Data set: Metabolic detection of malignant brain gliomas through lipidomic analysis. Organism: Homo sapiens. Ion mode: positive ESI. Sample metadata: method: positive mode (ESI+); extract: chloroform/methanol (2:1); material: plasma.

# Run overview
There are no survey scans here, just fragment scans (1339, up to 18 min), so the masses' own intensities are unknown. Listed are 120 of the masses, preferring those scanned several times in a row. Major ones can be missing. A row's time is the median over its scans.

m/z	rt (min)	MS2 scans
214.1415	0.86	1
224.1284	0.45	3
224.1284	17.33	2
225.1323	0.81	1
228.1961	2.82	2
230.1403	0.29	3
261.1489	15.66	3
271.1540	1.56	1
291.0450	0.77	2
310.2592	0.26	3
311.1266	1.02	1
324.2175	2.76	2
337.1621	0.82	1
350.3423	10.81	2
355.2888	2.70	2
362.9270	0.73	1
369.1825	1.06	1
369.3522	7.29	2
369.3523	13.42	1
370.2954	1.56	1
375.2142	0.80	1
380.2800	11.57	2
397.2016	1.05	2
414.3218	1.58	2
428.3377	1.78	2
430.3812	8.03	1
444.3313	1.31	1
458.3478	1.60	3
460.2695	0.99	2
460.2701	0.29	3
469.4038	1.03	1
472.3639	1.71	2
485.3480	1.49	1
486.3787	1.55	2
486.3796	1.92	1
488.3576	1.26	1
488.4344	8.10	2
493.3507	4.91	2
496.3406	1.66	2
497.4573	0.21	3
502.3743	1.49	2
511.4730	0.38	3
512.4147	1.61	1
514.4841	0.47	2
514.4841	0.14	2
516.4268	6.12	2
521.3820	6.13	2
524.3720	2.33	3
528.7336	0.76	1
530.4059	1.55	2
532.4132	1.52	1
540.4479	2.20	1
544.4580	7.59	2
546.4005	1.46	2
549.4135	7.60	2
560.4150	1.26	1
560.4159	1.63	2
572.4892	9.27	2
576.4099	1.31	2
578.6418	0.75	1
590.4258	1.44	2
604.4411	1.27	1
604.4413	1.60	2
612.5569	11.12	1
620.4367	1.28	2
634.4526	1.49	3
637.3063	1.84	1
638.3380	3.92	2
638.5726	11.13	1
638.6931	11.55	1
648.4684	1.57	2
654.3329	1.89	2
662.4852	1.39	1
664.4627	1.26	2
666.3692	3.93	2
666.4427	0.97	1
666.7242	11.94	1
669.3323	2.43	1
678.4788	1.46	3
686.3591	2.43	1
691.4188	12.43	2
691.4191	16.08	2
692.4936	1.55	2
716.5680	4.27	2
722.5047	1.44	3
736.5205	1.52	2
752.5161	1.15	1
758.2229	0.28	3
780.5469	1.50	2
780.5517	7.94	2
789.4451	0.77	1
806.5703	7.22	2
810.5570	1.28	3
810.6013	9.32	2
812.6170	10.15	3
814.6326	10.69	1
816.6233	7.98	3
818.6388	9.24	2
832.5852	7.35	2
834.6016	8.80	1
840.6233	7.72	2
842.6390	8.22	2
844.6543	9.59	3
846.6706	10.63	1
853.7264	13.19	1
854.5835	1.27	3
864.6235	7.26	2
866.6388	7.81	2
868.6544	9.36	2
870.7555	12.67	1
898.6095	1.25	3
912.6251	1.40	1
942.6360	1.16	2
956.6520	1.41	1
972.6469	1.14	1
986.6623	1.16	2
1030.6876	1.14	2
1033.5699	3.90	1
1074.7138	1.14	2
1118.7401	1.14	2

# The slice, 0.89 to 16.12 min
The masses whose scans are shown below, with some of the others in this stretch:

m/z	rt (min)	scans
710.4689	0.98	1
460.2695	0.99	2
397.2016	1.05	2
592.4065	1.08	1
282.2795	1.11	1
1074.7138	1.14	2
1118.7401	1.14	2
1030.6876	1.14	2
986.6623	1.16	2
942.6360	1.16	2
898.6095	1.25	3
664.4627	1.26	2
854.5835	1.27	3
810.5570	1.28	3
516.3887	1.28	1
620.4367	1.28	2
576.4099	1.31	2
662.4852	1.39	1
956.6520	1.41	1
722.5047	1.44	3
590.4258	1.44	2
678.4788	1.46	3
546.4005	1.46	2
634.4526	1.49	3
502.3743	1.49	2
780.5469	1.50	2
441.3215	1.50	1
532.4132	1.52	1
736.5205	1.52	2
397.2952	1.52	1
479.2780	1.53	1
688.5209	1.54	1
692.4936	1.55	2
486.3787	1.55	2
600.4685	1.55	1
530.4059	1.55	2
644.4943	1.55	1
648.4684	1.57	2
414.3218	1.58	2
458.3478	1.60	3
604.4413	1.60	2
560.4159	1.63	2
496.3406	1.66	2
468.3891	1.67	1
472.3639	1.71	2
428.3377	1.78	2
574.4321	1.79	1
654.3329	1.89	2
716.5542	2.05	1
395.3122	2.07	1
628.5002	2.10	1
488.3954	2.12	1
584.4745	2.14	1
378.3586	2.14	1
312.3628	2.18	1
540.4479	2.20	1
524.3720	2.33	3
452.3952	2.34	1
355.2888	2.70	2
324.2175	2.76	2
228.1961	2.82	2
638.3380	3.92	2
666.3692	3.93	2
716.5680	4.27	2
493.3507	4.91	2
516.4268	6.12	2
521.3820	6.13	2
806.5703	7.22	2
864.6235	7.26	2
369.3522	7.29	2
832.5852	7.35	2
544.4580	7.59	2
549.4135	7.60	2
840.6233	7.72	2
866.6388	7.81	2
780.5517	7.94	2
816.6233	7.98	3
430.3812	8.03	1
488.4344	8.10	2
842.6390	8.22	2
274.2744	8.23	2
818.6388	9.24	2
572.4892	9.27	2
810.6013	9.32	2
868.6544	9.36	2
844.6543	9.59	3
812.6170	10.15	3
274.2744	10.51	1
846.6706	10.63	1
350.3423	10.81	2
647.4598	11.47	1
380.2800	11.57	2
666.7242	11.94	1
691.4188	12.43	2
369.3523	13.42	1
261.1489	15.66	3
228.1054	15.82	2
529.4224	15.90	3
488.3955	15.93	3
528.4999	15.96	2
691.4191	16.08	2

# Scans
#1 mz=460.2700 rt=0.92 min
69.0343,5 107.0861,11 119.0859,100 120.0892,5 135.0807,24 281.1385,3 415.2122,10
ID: Formula only (level 4): ion C26H38NO6+; adduct uncertain.
Assigned peaks:
  69.0343 = C4H5O+
  107.0861 = C8H11+
  119.0859 = C9H11+
  135.0807 = C9H11O+
  415.2122 = C24H31O6+ (loss of C2H7N)

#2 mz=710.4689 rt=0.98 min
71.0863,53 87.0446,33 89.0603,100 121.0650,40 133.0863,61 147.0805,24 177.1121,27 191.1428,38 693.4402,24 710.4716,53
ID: C35H68NO13+; most likely C35H64O13 as [M+NH4]+. No structure assigned.
Assigned peaks:
  71.0863 = C5H11+
  87.0446 = C4H7O2+
  89.0603 = C4H9O2+
  121.0650 = C8H9O+
  133.0863 = C6H13O3+
  147.0805 = C10H11O+
  177.1121 = C8H17O4+
  191.1428 = C13H19O+
  710.4716 = precursor
Chance of each structure for C35H64O13 [M+NH4]+:
  19% CCC(C)(C)c1ccc(OCCOCCOCCOCCOCCOCCOCCOCCOCCOCCOCCOCCO)cc1 (in silico)
  81% other

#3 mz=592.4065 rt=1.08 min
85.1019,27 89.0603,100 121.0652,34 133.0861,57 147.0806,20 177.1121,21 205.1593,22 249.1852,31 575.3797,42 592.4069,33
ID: The ion is C30H58NO10+.
Assigned peaks:
  85.1019 = C6H13+
  89.0603 = C4H9O2+
  121.0652 = C8H9O+
  133.0861 = C6H13O3+
  147.0806 = C10H11O+
  177.1121 = C8H17O4+
  205.1593 = C14H21O+
  249.1852 = C16H25O2+
  575.3797 = C30H55O10+ (loss of NH3)
  592.4069 = precursor

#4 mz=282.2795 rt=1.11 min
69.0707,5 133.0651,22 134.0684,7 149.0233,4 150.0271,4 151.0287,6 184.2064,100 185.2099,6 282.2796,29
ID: The ion is C18H36NO+. Possibly formed in the source.
Assigned peaks:
  69.0707 = C5H9+
  184.2064 = C12H26N+ (loss of C6H10O)
  282.2796 = precursor

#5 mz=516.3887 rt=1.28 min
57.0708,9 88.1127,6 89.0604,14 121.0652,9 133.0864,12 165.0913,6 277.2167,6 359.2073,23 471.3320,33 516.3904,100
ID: C28H54NO7+; most likely C28H50O7 as [M+NH4]+. No structure assigned.
Assigned peaks:
  57.0708 = C4H9+
  121.0652 = C8H9O+
  165.0913 = C10H13O2+
  277.2167 = C18H29O2+
  359.2073 = C18H31O7+ (loss of C10H23N)
  471.3320 = C26H47O7+ (loss of C2H7N)
  516.3904 = precursor
Chance of each structure for C28H50O7 [M+NH4]+:
  7% CCCCCCCCCCc1ccc(OCCOCCOCCOCCOCCOCCO)cc1
  6% CCOCCOCCOCCOCCOCCOCCOc1ccc(C(C)(C)CC(C)(C)C)cc1 (in silico)
  87% other

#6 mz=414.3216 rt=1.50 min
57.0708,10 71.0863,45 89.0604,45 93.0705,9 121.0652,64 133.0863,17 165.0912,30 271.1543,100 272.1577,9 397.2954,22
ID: C23H44NO5+; most likely C23H40O5 as [M+NH4]+. No structure assigned.
Assigned peaks:
  57.0708 = C4H9+
  71.0863 = C5H11+
  93.0705 = C7H9+
  121.0652 = C8H9O+
  165.0912 = C10H13O2+
  271.1543 = C14H23O5+ (loss of C9H21N)
  397.2954 = C23H41O5+ (loss of NH3)

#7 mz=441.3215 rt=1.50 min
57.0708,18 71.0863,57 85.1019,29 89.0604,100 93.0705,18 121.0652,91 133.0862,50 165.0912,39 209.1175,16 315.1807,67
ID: [M+H]+ of C25H44O6; a weak lead is CCCCCCC(C)(C)c1ccc(OCCOCCOCCOCCOCCO)cc1 or something close to it. Class: Benzene and substituted derivatives.
Assigned peaks:
  57.0708 = C4H9+
  71.0863 = C5H11+
  85.1019 = C6H13+
  93.0705 = C7H9+
  121.0652 = C8H9O+
  165.0912 = C10H13O2+
  209.1175 = C12H17O3+
  315.1807 = C16H27O6+ (loss of C9H18)
Chance of each structure for C25H44O6 [M+H]+:
  19% CCCCCCC(C)(C)c1ccc(OCCOCCOCCOCCOCCO)cc1
  13% CCCCCCCCCc1ccc(OCCOCCOCCOCCOCCO)cc1
  68% other

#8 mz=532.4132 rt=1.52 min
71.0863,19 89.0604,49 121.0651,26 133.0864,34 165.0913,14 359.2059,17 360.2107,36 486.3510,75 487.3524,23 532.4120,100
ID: Fragments with one fitting formula: 133.0864 C6H13O3+, 121.0651 C8H9O+, 89.0604 C4H9O2+, 71.0863 C5H11+. No confident formula. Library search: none.

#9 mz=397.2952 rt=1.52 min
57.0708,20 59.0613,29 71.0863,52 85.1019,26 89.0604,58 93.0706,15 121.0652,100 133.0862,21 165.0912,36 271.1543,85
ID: Elutes with scan 6, and together they fit one molecule, C23H40O5, as [M+NH4]+ there and [M+H]+ here. The ion is then C23H41O5+.
Assigned peaks:
  57.0708 = C4H9+
  71.0863 = C5H11+
  85.1019 = C6H13+
  93.0706 = C7H9+
  121.0652 = C8H9O+
  165.0912 = C10H13O2+
  271.1543 = C14H23O5+ (loss of C9H18)
Chance of each structure for C23H40O5 [M+H]+:
  8% CCCCCCC(C)(C)c1ccc(OCCOCCOCCOCCO)cc1
  7% nonoxynol 4, CCCCCCCCCc1ccc(OCCOCCOCCOCCO)cc1
  85% other

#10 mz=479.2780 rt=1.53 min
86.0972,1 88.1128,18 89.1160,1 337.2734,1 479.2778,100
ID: Elutes with scan 7, and together they fit one molecule, C25H44O6, as [M+H]+ there and [M+K]+ here. That would make the ion C25H44KO6+.

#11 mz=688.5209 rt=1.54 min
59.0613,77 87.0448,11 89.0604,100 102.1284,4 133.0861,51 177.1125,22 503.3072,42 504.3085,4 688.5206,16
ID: C34H74NO12+; most likely C34H70O12 as [M+NH4]+. No structure assigned.
Assigned peaks:
  87.0448 = C4H7O2+
  89.0604 = C4H9O2+
  133.0861 = C6H13O3+
  177.1125 = C8H17O4+
  503.3072 = C22H47O12+ (loss of C12H27N)
  688.5206 = precursor
Chance of each structure for C34H70O12 [M+NH4]+:
  36% CCCCCCCCCCCCOCCOCCOCCOCCOCCOCCOCCOCCOCCOCCOCCO
  4% CCCCCCCCCCC(C)OCCOCCOCCOCCOCCOCCOCCOCCOCCOCCOCCO (in silico)
  60% other

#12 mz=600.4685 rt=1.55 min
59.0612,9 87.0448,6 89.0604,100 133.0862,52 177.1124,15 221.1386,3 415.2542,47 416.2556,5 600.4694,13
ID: Likely Polidocanol, CCCCCCCCCCCCOCCOCCOCCOCCOCCOCCOCCOCCOCCO or a close isomer (C30H62O10, [M+NH4]+). Class: Organooxygen compounds.
Assigned peaks:
  87.0448 = C4H7O2+
  89.0604 = C4H9O2+
  133.0862 = C6H13O3+
  177.1124 = C8H17O4+
  415.2542 = C18H39O10+ (loss of C12H27N)
  600.4694 = precursor

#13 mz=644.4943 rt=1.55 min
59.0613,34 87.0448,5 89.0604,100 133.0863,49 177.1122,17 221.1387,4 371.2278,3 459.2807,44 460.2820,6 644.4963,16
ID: C32H70NO11+; most likely C32H66O11 as [M+NH4]+. No structure assigned.
Assigned peaks:
  87.0448 = C4H7O2+
  89.0604 = C4H9O2+
  133.0863 = C6H13O3+
  177.1122 = C8H17O4+
  459.2807 = C20H43O11+ (loss of C12H27N)
  644.4963 = precursor
Chance of each structure for C32H66O11 [M+NH4]+:
  37% CCCCCCCCCCCCOCCOCCOCCOCCOCCOCCOCCOCCOCCOCCO
  6% CC(C)CC(C)CC(CC(C)C)OCCOCCOCCOCCOCCOCCOCCOCCOCCOCCO
  4% CCCCCCCCCCC(C)OCCOCCOCCOCCOCCOCCOCCOCCOCCOCCO (in silico)
  53% other

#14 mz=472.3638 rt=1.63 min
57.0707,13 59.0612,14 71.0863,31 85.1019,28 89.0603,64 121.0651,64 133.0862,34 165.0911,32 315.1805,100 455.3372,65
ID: C26H50NO6+; most likely C26H46O6 as [M+NH4]+. No structure assigned. Class: Benzene and substituted derivatives.
Assigned peaks:
  57.0707 = C4H9+
  71.0863 = C5H11+
  85.1019 = C6H13+
  121.0651 = C8H9O+
  165.0911 = C10H13O2+
  315.1805 = C16H27O6+ (loss of C10H23N)
  455.3372 = C26H47O6+ (loss of NH3)
Chance of each structure for C26H46O6 [M+NH4]+:
  7% CCCCCCCC(C)(C)c1ccc(OCCOCCOCCOCCOCCO)cc1 (in silico)
  6% CCCCCCCCCCc1ccc(OCCOCCOCCOCCOCCO)cc1 (in silico)
  87% other

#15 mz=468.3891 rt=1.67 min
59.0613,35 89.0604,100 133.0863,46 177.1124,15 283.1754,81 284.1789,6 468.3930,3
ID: C24H54NO7+; most likely C24H50O7 as [M+NH4]+. No structure assigned.
Assigned peaks:
  283.1754 = C12H27O7+ (loss of C12H27N)
  468.3930 = precursor
Chance of each structure for C24H50O7 [M+NH4]+:
  18% Hexaethylene glycol monododecyl ether, CCCCCCCCCCCCOCCOCCOCCOCCOCCOCCO
  5% CCCCCCCCCCC(C)OCCOCCOCCOCCOCCOCCO (in silico)
  4% CC(C)CC(C)CC(CC(C)C)OCCOCCOCCOCCOCCOCCO
  73% other

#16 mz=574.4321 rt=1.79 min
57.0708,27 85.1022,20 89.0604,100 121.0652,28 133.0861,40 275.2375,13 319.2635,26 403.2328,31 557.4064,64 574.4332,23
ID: C31H60NO8+; most likely C31H56O8 as [M+NH4]+. No structure assigned.
Assigned peaks:
  57.0708 = C4H9+
  85.1022 = C6H13+
  121.0652 = C8H9O+
  275.2375 = C19H31O+
  557.4064 = C31H57O8+ (loss of NH3)
  574.4332 = precursor
Chance of each structure for C31H56O8 [M+NH4]+:
  15% CCCCCCCCCCCc1ccc(OCCOCCOCCOCCOCCOCCOCCO)cc1 (in silico)
  85% other

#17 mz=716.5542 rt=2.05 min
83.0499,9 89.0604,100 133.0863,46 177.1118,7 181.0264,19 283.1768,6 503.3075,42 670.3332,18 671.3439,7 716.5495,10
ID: C36H78NO12+; most likely C36H74O12 as [M+NH4]+. No structure assigned. Class: Organooxygen compounds. A better scan would help confirm this.
Assigned peaks:
  83.0499 = C5H7O+
  89.0604 = C4H9O2+
  133.0863 = C6H13O3+
  283.1768 = C12H27O7+
  503.3075 = C22H47O12+
  716.5495 = precursor
Chance of each structure for C36H74O12 [M+NH4]+:
  45% CCCCCCCCCCCCCCOCCOCCOCCOCCOCCOCCOCCOCCOCCOCCOCCO
  55% other

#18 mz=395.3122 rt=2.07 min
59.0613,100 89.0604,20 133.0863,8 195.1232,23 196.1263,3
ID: The ion is C19H43N2O6+. This ion alone may not settle the call.
Assigned peaks:
  59.0613 = C2H7N2+
  89.0604 = C4H9O2+
  133.0863 = C6H13O3+
  195.1232 = C8H19O5+

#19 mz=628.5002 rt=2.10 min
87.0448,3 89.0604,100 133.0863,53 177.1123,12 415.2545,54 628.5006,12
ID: [M+NH4]+ of C32H66O10; a weak lead is CCCCCCCCCCCCCCOCCOCCOCCOCCOCCOCCOCCOCCOCCO or something close to it. Class: Organooxygen compounds.
Assigned peaks:
  89.0604 = C4H9O2+
  133.0863 = C6H13O3+
  177.1123 = C8H17O4+
  415.2545 = C18H39O10+
  628.5006 = precursor

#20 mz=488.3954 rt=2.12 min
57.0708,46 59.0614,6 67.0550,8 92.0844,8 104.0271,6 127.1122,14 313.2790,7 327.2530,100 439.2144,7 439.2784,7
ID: Ion formula probably C27H54NO6+.

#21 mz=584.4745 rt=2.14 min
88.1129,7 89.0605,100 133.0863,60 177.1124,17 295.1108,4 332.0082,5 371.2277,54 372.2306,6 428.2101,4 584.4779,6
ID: [M+NH4]+ of C30H62O9; a weak lead is CCCCCCCCCCCCCCOCCOCCOCCOCCOCCOCCOCCOCCO or something close to it. Class: Organooxygen compounds.
Assigned peaks:
  89.0605 = C4H9O2+
  133.0863 = C6H13O3+
  177.1124 = C8H17O4+
  584.4779 = precursor

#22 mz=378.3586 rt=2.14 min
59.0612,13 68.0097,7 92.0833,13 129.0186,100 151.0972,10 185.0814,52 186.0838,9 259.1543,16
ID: Ion formula probably C21H48NO4+.

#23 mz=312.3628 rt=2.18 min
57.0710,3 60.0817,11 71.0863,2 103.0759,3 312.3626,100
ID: The ion is C21H46N+. Class: Organonitrogen compounds.
Assigned peaks:
  57.0710 = C4H9+
  60.0817 = C3H10N+
  71.0863 = C5H11+
  312.3626 = precursor

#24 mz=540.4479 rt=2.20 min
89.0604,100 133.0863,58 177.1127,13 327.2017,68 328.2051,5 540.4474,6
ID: [M+NH4]+ of C28H58O8; a weak lead is CCCCCCCCCCCCCCOCCOCCOCCOCCOCCOCCOCCO or something close to it. Class: Organooxygen compounds.
Assigned peaks:
  327.2017 = C14H31O8+
  540.4474 = precursor

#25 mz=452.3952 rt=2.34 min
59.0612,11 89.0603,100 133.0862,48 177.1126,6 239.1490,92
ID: Likely CCCCCCCCCCCCCCOCCOCCOCCOCCOCCO or a close isomer (C24H50O6, [M+NH4]+).
Assigned peaks:
  239.1490 = C10H23O6+

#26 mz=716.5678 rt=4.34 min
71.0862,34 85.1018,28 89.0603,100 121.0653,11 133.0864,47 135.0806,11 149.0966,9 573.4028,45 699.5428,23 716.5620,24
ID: The ion is C40H78NO9+. Class: Phenol ethers.
Assigned peaks:
  71.0862 = C5H11+
  85.1018 = C6H13+
  121.0653 = C8H9O+
  135.0806 = C9H11O+
  149.0966 = C10H13O+
  573.4028 = C31H57O9+ (loss of C9H21N)
  699.5428 = C40H75O9+ (loss of NH3)
  716.5620 = precursor

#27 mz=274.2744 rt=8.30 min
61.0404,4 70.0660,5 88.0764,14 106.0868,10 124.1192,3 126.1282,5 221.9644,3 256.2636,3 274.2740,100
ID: The ion is C16H36NO2+. Class: Fatty Acyls.
Assigned peaks:
  256.2636 = C16H34NO+ (loss of H2O)
  274.2740 = precursor

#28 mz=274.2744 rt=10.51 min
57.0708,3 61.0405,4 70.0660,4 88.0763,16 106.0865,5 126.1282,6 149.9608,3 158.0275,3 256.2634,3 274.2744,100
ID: The ion is C16H36NO2+.
Assigned peaks:
  57.0708 = C4H9+
  70.0660 = C4H8N+
  88.0763 = C4H10NO+ (loss of C12H26O)
  106.0865 = C4H12NO2+ (loss of C12H24)
  126.1282 = C8H16N+
  274.2744 = precursor

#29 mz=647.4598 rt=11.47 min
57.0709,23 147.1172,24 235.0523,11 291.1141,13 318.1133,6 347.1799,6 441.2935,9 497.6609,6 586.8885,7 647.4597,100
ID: C42H64O3P+; most likely C42H63O3P as [M+H]+. No structure assigned. Class: Benzene and substituted derivatives.
Assigned peaks:
  57.0709 = C4H9+
  147.1172 = C11H15+
  235.0523 = C12H12O3P+
  347.1799 = C27H23+
  647.4597 = precursor

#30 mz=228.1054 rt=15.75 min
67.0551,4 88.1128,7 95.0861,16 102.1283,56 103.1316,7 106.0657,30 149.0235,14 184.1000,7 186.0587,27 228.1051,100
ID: Mass differences fit C3H6 to 186.0587. Candidate ion formulas, none certain: C11H18NO2S+, score 0.77. Top candidate: [M+H]+ of C11H17NO2S. Under C11H18NO2S+: assigned ions: 186.0587 C8H12NO2S+, 106.0657 C7H8N+, 95.0861 C7H11+, 88.1128 C5H14N+, 67.0551 C5H7+. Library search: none.

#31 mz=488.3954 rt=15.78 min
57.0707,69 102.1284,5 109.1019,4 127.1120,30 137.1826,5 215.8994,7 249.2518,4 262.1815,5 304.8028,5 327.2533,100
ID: Ion formula probably C27H54NO6+.
Assigned peaks:
  57.0707 = C4H9+
  109.1019 = C8H13+
  127.1120 = C8H15O+
  262.1815 = C16H24NO2+
  327.2533 = C19H35O4+ (loss of C8H19NO2)

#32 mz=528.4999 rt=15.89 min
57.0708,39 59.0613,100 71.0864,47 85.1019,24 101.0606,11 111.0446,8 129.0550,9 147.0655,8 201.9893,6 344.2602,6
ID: C32H66NO4+; most likely C32H62O4 as [M+NH4]+. No structure assigned.
Assigned peaks:
  57.0708 = C4H9+
  71.0864 = C5H11+
  85.1019 = C6H13+
  101.0606 = C5H9O2+
  111.0446 = C6H7O2+
  129.0550 = C6H9O3+
  147.0655 = C6H11O4+
Chance of each structure for C32H62O4 [M+NH4]+:
  16% bis(11-methyldodecyl) hexanedioate, CC(C)CCCCCCCCCCOC(=O)CCCCC(=O)OCCCCCCCCCCC(C)C
  12% ditridecyl hexanedioate, CCCCCCCCCCCCCOC(=O)CCCCC(=O)OCCCCCCCCCCCCC
  72% other

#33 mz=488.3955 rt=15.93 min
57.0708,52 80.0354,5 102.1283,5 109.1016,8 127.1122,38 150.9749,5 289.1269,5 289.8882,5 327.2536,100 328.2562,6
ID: Ion formula probably C27H54NO6+.
Assigned peaks:
  57.0708 = C4H9+
  109.1016 = C8H13+
  127.1122 = C8H15O+
  327.2536 = C19H35O4+ (loss of C8H19NO2)

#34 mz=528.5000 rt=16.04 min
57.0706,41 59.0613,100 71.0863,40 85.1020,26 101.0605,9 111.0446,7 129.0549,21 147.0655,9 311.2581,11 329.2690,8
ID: C32H66NO4+; most likely C32H62O4 as [M+NH4]+. No structure assigned.
Assigned peaks:
  57.0706 = C4H9+
  71.0863 = C5H11+
  85.1020 = C6H13+
  101.0605 = C5H9O2+
  111.0446 = C6H7O2+
  129.0549 = C6H9O3+
  147.0655 = C6H11O4+
  329.2690 = C19H37O4+ (loss of C13H29N)
Chance of each structure for C32H62O4 [M+NH4]+:
  16% bis(11-methyldodecyl) hexanedioate, CC(C)CCCCCCCCCCOC(=O)CCCCC(=O)OCCCCCCCCCCC(C)C
  12% ditridecyl hexanedioate, CCCCCCCCCCCCCOC(=O)CCCCC(=O)OCCCCCCCCCCCCC
  72% other

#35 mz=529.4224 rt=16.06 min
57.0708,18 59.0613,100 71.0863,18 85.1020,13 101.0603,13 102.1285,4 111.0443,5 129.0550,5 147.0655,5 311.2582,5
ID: Ion formula probably C29H57N2O6+. This ion alone may not settle the call.
Assigned peaks:
  57.0708 = C4H9+
  59.0613 = C2H7N2+
  71.0863 = C5H11+
  85.1020 = C6H13+
  101.0603 = C5H9O2+
  102.1285 = C6H16N+
  111.0443 = C6H7O2+
  129.0550 = C6H9O3+
  147.0655 = C6H11O4+

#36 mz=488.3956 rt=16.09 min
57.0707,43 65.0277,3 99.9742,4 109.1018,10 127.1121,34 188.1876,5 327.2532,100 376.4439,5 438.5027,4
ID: Ion formula probably C27H54NO6+.
Assigned peaks:
  57.0707 = C4H9+
  109.1018 = C8H13+
  127.1121 = C8H15O+
  327.2532 = C19H35O4+ (loss of C8H19NO2)

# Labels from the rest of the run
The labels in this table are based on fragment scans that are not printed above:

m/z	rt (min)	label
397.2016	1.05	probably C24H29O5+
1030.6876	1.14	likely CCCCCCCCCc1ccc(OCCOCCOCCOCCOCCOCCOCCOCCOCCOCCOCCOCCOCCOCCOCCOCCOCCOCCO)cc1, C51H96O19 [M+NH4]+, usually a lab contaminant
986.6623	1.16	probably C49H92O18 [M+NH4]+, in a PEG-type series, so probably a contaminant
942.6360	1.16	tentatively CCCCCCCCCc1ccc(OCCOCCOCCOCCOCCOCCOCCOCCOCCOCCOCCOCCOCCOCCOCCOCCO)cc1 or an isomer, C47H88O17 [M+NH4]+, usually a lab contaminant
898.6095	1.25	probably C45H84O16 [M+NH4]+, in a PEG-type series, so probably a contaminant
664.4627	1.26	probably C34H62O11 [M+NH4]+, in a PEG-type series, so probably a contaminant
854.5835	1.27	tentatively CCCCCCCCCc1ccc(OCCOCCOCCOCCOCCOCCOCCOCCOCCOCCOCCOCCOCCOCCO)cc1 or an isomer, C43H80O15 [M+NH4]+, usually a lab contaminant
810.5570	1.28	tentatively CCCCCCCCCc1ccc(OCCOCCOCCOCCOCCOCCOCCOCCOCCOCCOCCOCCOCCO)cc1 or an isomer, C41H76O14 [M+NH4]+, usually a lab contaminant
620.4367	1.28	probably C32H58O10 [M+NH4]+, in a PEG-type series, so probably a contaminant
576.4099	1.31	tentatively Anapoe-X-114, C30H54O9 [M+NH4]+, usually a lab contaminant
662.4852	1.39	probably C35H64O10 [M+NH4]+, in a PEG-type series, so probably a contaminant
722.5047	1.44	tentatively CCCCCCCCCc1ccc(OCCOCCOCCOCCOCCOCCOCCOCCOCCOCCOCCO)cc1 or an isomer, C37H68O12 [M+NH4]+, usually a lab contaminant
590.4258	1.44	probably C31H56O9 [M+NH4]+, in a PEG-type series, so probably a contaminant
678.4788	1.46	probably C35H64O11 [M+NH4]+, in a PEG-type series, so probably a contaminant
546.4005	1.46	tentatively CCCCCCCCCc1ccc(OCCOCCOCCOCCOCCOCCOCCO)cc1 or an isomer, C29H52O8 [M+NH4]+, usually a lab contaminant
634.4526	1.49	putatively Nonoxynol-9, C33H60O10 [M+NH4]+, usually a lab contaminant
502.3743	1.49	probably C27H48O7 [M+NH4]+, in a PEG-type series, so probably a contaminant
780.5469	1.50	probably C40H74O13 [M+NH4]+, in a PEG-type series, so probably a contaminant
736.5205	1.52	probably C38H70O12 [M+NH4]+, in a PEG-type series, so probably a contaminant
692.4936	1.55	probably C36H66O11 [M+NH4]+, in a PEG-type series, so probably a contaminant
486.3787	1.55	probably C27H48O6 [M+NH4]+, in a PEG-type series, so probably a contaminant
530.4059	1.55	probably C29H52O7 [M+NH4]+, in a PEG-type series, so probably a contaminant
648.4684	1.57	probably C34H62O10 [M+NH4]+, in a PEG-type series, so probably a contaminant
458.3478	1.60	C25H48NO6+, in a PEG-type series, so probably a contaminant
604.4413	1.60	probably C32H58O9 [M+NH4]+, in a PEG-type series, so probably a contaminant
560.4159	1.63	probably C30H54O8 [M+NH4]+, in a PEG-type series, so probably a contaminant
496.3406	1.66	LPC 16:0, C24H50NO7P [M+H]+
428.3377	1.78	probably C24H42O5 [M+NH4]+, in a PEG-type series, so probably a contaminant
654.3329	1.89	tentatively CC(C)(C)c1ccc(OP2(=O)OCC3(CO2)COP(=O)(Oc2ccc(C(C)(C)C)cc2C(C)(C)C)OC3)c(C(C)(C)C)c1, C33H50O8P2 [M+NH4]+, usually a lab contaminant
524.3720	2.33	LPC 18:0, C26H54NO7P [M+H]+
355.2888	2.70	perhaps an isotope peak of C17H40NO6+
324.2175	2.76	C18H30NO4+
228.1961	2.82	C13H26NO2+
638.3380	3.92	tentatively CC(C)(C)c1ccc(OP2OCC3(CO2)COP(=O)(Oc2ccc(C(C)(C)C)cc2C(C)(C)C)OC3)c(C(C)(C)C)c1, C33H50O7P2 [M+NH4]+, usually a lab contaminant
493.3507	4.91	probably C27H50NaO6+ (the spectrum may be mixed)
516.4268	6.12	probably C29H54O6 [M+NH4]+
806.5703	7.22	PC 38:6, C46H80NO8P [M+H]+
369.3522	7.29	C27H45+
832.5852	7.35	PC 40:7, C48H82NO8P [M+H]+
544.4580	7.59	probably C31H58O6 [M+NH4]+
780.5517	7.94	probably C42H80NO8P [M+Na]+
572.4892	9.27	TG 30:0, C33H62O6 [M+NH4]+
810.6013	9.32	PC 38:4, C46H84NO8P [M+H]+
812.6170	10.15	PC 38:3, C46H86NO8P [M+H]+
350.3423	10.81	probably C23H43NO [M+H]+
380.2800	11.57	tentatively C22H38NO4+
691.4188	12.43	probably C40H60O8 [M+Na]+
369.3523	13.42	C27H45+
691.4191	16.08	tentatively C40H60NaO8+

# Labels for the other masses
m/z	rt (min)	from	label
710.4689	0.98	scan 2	probably C35H64O13 [M+NH4]+
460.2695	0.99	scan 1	C26H38NO6+
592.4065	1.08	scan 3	C30H58NO10+
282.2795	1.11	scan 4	C18H36NO+
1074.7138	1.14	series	likely an ethoxylated polymer, one of a series 44.026 Da apart in neutral mass
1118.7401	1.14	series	likely an ethoxylated polymer, one of a series 44.026 Da apart in neutral mass
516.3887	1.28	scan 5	probably C28H50O7 [M+NH4]+, in a PEG-type series, so probably a contaminant
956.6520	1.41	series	likely an ethoxylated polymer, one of a series 44.026 Da apart in neutral mass
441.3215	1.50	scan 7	tentatively CCCCCCC(C)(C)c1ccc(OCCOCCOCCOCCOCCO)cc1 or an isomer, C25H44O6 [M+H]+, usually a lab contaminant
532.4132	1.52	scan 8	unassigned
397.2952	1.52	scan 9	probably C23H40O5 [M+H]+
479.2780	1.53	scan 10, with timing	probably [M+K]+ of the molecule that gives 441.3215 (tentatively CCCCCCC(C)(C)c1ccc(OCCOCCOCCOCCOCCO)cc1 or an isomer), usually a lab contaminant
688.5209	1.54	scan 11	probably C34H70O12 [M+NH4]+, in a PEG-type series, so probably a contaminant
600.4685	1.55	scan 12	likely Polidocanol or an isomer, C30H62O10 [M+NH4]+, usually a lab contaminant
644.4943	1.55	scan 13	probably C32H66O11 [M+NH4]+, in a PEG-type series, so probably a contaminant
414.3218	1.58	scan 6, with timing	probably [M+NH4]+ of the molecule that gives 397.2952 (C23H40O5)
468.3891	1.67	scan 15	probably C24H50O7 [M+NH4]+, in a PEG-type series, so probably a contaminant
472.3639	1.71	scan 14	probably C26H46O6 [M+NH4]+, in a PEG-type series, so probably a contaminant
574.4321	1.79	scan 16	probably C31H56O8 [M+NH4]+, in a PEG-type series, so probably a contaminant
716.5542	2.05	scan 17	probably C36H74O12 [M+NH4]+, in a PEG-type series, so probably a contaminant
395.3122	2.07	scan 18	probably C19H43N2O6+
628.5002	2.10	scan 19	tentatively CCCCCCCCCCCCCCOCCOCCOCCOCCOCCOCCOCCOCCOCCO or an isomer, C32H66O10 [M+NH4]+, usually a lab contaminant
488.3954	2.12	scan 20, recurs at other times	tentatively C27H54NO6+ (perhaps background, or a peak's tail)
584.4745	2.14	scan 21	tentatively CCCCCCCCCCCCCCOCCOCCOCCOCCOCCOCCOCCOCCO or an isomer, C30H62O9 [M+NH4]+, usually a lab contaminant
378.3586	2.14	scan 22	tentatively C21H48NO4+
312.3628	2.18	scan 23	C21H46N+
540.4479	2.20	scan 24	tentatively CCCCCCCCCCCCCCOCCOCCOCCOCCOCCOCCOCCO or an isomer, C28H58O8 [M+NH4]+, usually a lab contaminant
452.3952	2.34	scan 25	likely CCCCCCCCCCCCCCOCCOCCOCCOCCOCCO or an isomer, C24H50O6 [M+NH4]+, usually a lab contaminant
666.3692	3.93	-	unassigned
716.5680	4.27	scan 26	C40H78NO9+
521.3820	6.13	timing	probably [M+Na]+ of the molecule that gives 516.4268 (C29H54O6)
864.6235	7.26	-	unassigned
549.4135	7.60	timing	probably [M+Na]+ of the molecule that gives 544.4580 (C31H58O6)
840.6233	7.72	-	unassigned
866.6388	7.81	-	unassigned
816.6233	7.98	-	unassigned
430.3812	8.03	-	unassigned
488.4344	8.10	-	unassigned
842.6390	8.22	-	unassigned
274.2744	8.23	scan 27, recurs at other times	C16H36NO2+ (perhaps background, or a peak's tail)
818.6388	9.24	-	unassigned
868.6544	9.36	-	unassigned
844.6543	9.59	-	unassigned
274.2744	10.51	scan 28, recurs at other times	C16H36NO2+ (perhaps background, or a peak's tail)
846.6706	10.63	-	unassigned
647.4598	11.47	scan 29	probably C42H63O3P [M+H]+
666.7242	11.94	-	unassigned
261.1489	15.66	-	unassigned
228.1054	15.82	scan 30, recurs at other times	unassigned (perhaps background, or a peak's tail)
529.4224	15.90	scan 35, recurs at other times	tentatively C29H57N2O6+ (perhaps background, or a peak's tail)
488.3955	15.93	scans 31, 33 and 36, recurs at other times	tentatively C27H54NO6+ (perhaps background, or a peak's tail)
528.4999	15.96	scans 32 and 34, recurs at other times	probably C32H62O4 [M+NH4]+ (perhaps background, or a peak's tail)

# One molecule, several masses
- At 1.50 min, 2 masses probably come from one molecule, tentatively CCCCCCC(C)(C)c1ccc(OCCOCCOCCOCCOCCO)cc1 or an isomer (C25H44O6), usually a lab contaminant: 441.3215 [M+H]+ and 479.2780 [M+K]+.
- At 1.52 min, 2 masses probably come from one molecule, C23H40O5: 397.2952 [M+H]+ and 414.3218 [M+NH4]+.
- At 6.12 min, 2 masses probably come from one molecule, C29H54O6: 516.4268 [M+NH4]+ and 521.3820 [M+Na]+.
- At 7.59 min, 2 masses probably come from one molecule, C31H58O6: 544.4580 [M+NH4]+ and 549.4135 [M+Na]+.